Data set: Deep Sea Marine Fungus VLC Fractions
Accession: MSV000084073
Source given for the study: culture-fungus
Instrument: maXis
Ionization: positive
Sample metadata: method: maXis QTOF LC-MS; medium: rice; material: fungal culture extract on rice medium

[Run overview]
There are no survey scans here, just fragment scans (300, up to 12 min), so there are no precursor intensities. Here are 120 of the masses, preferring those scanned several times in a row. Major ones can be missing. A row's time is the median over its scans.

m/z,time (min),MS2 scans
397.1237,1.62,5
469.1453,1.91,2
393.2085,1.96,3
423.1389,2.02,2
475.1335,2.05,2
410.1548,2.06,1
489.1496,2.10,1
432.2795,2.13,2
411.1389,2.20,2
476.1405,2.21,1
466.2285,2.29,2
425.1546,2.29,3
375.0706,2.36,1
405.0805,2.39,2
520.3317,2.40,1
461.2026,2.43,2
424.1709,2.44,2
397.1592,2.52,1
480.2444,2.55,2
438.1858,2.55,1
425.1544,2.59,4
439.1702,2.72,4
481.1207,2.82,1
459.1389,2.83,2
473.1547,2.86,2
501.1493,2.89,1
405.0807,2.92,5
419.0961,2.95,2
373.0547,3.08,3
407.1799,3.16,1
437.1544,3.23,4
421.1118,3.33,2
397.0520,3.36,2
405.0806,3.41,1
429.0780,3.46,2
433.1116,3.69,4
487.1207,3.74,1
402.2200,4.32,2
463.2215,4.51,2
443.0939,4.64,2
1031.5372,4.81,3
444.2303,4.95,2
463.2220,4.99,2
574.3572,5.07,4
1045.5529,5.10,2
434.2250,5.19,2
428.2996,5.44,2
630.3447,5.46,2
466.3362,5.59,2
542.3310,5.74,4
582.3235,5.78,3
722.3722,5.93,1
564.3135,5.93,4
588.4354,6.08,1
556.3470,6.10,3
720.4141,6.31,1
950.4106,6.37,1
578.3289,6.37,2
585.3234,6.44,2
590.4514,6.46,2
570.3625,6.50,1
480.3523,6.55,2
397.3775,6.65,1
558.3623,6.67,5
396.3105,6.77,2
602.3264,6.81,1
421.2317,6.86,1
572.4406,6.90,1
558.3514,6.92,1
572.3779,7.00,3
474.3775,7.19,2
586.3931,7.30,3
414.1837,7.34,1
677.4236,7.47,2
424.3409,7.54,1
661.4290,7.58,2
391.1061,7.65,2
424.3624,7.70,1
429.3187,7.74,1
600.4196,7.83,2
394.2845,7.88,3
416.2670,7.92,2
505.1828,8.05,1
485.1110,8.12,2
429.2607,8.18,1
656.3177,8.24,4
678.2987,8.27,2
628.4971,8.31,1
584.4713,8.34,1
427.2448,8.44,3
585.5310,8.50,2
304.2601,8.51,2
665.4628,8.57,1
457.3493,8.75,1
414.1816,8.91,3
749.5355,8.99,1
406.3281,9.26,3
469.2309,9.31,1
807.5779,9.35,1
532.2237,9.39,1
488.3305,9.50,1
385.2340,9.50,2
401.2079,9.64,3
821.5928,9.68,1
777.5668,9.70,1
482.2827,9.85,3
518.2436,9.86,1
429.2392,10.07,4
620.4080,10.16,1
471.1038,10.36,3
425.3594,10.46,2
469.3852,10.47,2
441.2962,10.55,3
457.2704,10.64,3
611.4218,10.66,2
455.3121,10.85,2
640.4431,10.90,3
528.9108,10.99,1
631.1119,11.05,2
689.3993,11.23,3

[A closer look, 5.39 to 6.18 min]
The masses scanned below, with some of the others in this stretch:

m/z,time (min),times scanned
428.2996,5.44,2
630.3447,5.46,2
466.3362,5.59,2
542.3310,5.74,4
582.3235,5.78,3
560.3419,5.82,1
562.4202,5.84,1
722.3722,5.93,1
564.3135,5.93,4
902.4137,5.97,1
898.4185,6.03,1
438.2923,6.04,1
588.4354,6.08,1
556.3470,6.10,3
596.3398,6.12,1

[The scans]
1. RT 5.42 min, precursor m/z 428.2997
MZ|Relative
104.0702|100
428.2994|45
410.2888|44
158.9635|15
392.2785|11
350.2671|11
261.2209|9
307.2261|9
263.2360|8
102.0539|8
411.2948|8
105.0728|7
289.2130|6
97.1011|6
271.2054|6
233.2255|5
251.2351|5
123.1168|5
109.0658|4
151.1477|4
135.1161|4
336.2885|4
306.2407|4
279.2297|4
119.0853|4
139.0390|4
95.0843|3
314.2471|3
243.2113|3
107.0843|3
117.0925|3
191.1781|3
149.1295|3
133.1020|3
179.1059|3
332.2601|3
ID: Ion formula probably C23H42NO6+.
Peaks:
428.2994: C23H42NO6+ precursor
410.2888: C23H40NO5+ (loss of H2O)
392.2785: C23H38NO4+ (loss of 2 H2O)
350.2671: C21H36NO3+ (loss of C2H6O3)
307.2261: C19H31O3+ (loss of C4H11NO3)
263.2360: C18H31O+ (loss of C5H11NO5)
261.2209: C18H29O+ (loss of C5H13NO5)
251.2351: C17H31O+ (loss of C6H11NO5)
233.2255: C17H29+ (loss of C6H13NO6)
123.1168: C9H15+
104.0702: C4H10NO2+
102.0539: C4H8NO2+
97.1011: C7H13+

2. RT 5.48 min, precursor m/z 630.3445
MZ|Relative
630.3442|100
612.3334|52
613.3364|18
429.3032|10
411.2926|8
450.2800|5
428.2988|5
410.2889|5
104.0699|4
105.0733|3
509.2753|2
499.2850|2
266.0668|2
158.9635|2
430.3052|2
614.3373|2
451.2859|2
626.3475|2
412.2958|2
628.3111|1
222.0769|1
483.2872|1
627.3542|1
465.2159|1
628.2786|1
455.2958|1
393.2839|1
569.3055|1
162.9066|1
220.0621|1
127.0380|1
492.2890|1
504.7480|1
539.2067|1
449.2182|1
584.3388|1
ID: Neutral losses: H2O to 612.3334. Low-mass fragments fit 104.0699 C4H10NO2+. Formula: undetermined. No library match.

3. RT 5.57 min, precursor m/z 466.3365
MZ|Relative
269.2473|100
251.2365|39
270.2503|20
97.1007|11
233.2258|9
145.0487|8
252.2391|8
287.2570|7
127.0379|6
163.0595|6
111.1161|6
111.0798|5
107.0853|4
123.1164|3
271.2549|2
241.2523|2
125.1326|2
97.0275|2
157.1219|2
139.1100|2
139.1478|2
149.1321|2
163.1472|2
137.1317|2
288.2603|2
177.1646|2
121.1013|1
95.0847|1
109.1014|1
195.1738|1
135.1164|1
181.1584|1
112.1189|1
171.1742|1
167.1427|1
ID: Likely formula C23H44O8 ([M+NH4]+, ion C23H48NO8+).
Peaks:
287.2570: C17H35O3+ (loss of C6H13NO5)
269.2473: C17H33O2+ (loss of C6H15NO6)
251.2365: C17H31O+
233.2258: C17H29+
163.0595: C6H11O5+
145.0487: C6H9O4+
127.0379: C6H7O3+
111.1161: C8H15+
111.0798: C7H11O+
97.1007: C7H13+

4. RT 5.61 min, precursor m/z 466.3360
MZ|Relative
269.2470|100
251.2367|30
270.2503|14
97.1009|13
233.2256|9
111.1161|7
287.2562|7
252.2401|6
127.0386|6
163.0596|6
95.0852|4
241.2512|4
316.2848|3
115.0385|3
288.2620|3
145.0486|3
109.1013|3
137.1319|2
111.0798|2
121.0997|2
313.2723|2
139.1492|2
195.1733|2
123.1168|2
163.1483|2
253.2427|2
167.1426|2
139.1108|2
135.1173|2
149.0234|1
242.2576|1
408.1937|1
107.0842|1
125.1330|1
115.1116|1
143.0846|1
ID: Likely formula C23H44O8 ([M+NH4]+, ion C23H48NO8+).
Peaks:
287.2562: C17H35O3+ (loss of C6H13NO5)
269.2470: C17H33O2+ (loss of C6H15NO6)
251.2367: C17H31O+
241.2512: C16H33O+
233.2256: C17H29+
163.0596: C6H11O5+
127.0386: C6H7O3+
111.1161: C8H15+
97.1009: C7H13+
95.0852: C7H11+

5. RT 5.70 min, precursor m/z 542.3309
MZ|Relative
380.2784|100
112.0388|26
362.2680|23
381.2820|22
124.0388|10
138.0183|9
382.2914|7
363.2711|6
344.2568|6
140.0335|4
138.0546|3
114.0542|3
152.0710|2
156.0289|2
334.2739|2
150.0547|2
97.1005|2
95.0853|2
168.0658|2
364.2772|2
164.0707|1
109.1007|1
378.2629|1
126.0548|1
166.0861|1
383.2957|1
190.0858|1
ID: Likely formula C28H47NO9 ([M+H]+, ion C28H48NO9+).
Peaks:
380.2784: C22H38NO4+ (loss of C6H10O5)
362.2680: C22H36NO3+ (loss of C6H12O6)
344.2568: C22H34NO2+ (loss of C6H14O7)
138.0183: C6H4NO3+
124.0388: C6H6NO2+
112.0388: C5H6NO2+

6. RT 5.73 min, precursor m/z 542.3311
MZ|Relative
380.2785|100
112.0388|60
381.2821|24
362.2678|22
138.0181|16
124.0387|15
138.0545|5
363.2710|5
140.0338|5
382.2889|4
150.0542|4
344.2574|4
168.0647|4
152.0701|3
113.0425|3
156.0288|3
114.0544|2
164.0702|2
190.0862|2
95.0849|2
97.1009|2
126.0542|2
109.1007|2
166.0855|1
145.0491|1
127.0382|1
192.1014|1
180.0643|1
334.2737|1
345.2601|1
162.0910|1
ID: Likely formula C28H47NO9 ([M+H]+, ion C28H48NO9+).
Peaks:
380.2785: C22H38NO4+ (loss of C6H10O5)
362.2678: C22H36NO3+ (loss of C6H12O6)
344.2574: C22H34NO2+ (loss of C6H14O7)
150.0542: C8H8NO2+
140.0338: C6H6NO3+
138.0545: C7H8NO2+
138.0181: C6H4NO3+
124.0387: C6H6NO2+
112.0388: C5H6NO2+

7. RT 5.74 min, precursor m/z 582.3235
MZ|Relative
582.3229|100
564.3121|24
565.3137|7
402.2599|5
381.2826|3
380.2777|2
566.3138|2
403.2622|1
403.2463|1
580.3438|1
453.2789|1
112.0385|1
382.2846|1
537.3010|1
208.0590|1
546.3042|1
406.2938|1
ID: Likely formula C28H49NO10 ([M+Na]+, ion C28H49NNaO10+). Another ion of the same compound would help confirm this.
Peaks:
582.3229: C28H49NNaO10+ precursor
564.3121: C28H47NNaO9+ (loss of H2O)
402.2599: C22H37NNaO4+ (loss of C6H12O6)
381.2826: C19H41O7+
380.2777: C22H38NO4+

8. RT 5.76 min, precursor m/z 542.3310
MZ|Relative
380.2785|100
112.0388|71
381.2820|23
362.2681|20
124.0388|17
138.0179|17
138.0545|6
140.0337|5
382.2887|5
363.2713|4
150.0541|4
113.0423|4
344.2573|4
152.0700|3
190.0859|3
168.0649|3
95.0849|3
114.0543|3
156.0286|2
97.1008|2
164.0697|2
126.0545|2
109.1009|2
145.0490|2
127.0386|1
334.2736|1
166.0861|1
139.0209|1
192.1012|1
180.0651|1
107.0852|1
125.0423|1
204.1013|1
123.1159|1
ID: Likely formula C28H47NO9 ([M+H]+, ion C28H48NO9+).
Peaks:
380.2785: C22H38NO4+ (loss of C6H10O5)
362.2681: C22H36NO3+ (loss of C6H12O6)
150.0541: C8H8NO2+
140.0337: C6H6NO3+
138.0545: C7H8NO2+
138.0179: C6H4NO3+
124.0388: C6H6NO2+
112.0388: C5H6NO2+

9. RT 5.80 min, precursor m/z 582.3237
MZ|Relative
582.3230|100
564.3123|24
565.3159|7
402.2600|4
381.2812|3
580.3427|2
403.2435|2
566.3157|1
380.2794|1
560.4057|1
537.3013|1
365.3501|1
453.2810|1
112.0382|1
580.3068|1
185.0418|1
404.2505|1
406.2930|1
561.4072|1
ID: Likely formula C28H49NO10 ([M+Na]+, ion C28H49NNaO10+). Another ion of the same compound would help confirm this.
Peaks:
582.3230: C28H49NNaO10+ precursor
564.3123: C28H47NNaO9+ (loss of H2O)
403.2435: C22H36NaO5+ (loss of C6H13NO5)
402.2600: C22H37NNaO4+ (loss of C6H12O6)
380.2794: C22H38NO4+

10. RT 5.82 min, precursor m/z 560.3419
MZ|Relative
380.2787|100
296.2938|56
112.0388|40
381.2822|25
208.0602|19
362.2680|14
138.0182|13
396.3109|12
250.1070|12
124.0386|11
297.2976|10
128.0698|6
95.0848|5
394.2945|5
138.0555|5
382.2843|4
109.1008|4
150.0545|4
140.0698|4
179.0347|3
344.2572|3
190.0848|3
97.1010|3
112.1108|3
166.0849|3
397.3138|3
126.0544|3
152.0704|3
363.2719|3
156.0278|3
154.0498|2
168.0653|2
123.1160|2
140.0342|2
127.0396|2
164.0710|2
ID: Appears at about the same time as scan 7, and together they fit one molecule, C28H49NO10, as [M+Na]+ there and [M+H]+ here. The ion is then C28H50NO10+.
Peaks:
394.2945: C23H40NO4+ (loss of C5H10O6)
380.2787: C22H38NO4+ (loss of C6H12O6)
362.2680: C22H36NO3+ (loss of C6H14O7)
296.2938: C19H38NO+
250.1070: C13H16NO4+
208.0602: C10H10NO4+
138.0182: C6H4NO3+
128.0698: C6H10NO2+
124.0386: C6H6NO2+
112.0388: C5H6NO2+
109.1008: C8H13+
95.0848: C7H11+

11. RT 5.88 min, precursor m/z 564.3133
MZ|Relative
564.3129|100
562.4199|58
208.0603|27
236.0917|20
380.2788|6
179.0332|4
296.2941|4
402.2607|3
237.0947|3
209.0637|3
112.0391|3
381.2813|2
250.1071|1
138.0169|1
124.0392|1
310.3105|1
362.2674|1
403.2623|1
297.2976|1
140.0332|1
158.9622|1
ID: Ion formula probably C28H47NNaO9+. Another ion of the same compound would help confirm this.

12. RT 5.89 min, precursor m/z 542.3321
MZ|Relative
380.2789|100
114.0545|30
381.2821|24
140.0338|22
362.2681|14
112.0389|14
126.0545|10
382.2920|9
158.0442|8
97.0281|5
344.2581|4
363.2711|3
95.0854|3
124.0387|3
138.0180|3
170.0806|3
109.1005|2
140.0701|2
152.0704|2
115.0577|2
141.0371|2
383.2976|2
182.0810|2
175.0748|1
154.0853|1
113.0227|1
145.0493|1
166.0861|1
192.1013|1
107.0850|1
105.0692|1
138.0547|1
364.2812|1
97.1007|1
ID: Ion formula probably C28H48NO9+. Another ion of the same compound would help confirm this.
Peaks:
380.2789: C22H38NO4+ (loss of C6H10O5)
362.2681: C22H36NO3+ (loss of C6H12O6)
158.0442: C6H8NO4+
140.0338: C6H6NO3+
126.0545: C6H8NO2+
114.0545: C5H8NO2+
112.0389: C5H6NO2+
97.0281: C5H5O2+

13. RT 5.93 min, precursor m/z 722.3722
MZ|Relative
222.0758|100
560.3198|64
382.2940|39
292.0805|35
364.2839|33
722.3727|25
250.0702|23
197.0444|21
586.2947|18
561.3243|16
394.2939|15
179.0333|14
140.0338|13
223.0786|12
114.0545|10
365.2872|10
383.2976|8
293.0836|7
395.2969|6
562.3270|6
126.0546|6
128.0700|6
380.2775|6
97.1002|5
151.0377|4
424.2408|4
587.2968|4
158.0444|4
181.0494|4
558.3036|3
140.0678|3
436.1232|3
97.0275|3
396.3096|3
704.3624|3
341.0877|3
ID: Neutral losses: C6H10O5 to 560.3198. Low-mass fragments fit 140.0338 C6H6NO3+, 128.0700 C6H10NO2+, 126.0546 C6H8NO2+, 114.0545 C5H8NO2+. Formula: undetermined. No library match.

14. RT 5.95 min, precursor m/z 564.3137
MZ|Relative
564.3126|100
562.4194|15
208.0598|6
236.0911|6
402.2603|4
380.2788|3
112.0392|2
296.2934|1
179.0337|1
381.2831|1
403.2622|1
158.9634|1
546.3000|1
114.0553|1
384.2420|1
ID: Neutral losses: C6H10O5 to 402.2603. Low-mass fragments fit 112.0392 C5H6NO2+. Formula: undetermined. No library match.

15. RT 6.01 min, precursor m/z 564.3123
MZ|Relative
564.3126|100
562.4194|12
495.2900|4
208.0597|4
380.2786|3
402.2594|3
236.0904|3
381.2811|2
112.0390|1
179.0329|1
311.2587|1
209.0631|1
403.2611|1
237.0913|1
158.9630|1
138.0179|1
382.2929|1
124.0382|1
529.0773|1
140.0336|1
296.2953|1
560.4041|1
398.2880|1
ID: Neutral losses: C6H10O5 to 402.2594. Low-mass fragments fit 140.0336 C6H6NO3+, 112.0390 C5H6NO2+. Formula: undetermined. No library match.

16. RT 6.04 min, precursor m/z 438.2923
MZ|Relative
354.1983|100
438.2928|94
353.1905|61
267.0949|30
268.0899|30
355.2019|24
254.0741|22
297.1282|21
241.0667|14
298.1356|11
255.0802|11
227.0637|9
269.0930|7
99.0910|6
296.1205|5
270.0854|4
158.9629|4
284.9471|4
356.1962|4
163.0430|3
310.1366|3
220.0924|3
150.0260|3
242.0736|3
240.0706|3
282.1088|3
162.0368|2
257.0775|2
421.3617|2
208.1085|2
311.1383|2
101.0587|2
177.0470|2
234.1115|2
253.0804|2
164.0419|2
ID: Low-mass fragments fit 99.0910 C5H11N2+. Formula candidates: C27H40N3S+ 0.40. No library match.

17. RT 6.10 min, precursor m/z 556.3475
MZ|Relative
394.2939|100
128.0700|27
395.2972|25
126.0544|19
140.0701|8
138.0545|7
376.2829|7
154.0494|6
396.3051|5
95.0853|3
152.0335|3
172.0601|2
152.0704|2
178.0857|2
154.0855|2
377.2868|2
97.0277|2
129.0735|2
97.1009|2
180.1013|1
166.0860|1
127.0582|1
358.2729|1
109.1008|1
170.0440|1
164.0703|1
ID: Ion formula probably C29H50NO9+.
Peaks:
394.2939: C23H40NO4+ (loss of C6H10O5)
376.2829: C23H38NO3+ (loss of C6H12O6)
154.0494: C7H8NO3+
140.0701: C7H10NO2+
138.0545: C7H8NO2+
128.0700: C6H10NO2+
126.0544: C6H8NO2+

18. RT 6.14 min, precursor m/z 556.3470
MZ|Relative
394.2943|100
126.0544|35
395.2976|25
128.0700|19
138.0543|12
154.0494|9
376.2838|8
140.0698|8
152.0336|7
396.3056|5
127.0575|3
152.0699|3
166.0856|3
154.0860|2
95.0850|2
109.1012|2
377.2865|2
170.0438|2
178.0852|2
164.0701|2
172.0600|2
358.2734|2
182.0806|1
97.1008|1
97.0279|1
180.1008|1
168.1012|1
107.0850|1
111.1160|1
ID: Ion formula probably C29H50NO9+.
Peaks:
394.2943: C23H40NO4+ (loss of C6H10O5)
376.2838: C23H38NO3+ (loss of C6H12O6)
154.0494: C7H8NO3+
152.0336: C7H6NO3+
140.0698: C7H10NO2+
138.0543: C7H8NO2+
128.0700: C6H10NO2+
126.0544: C6H8NO2+

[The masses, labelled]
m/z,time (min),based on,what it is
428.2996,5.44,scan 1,tentatively C23H42NO6+
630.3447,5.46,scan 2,unknown
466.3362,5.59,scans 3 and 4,probably C23H44O8 [M+NH4]+
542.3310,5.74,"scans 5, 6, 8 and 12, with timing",probably [M+H-H2O]+ of the molecule that gives 560.3419 (C28H49NO10)
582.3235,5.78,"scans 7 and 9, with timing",probably [M+Na]+ of the molecule that gives 560.3419 (C28H49NO10)
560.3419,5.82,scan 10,probably C28H49NO10 [M+H]+
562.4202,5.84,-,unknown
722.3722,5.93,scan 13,unknown
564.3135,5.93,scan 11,tentatively C28H47NNaO9+
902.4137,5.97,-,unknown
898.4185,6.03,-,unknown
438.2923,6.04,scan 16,unknown
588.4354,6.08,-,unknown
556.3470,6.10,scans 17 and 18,tentatively C29H50NO9+
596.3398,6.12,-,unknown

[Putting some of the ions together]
- At 5.82 min, 3 masses probably come from one molecule, C28H49NO10: 560.3419 [M+H]+, 582.3235 [M+Na]+ and 542.3310 [M+H-H2O]+.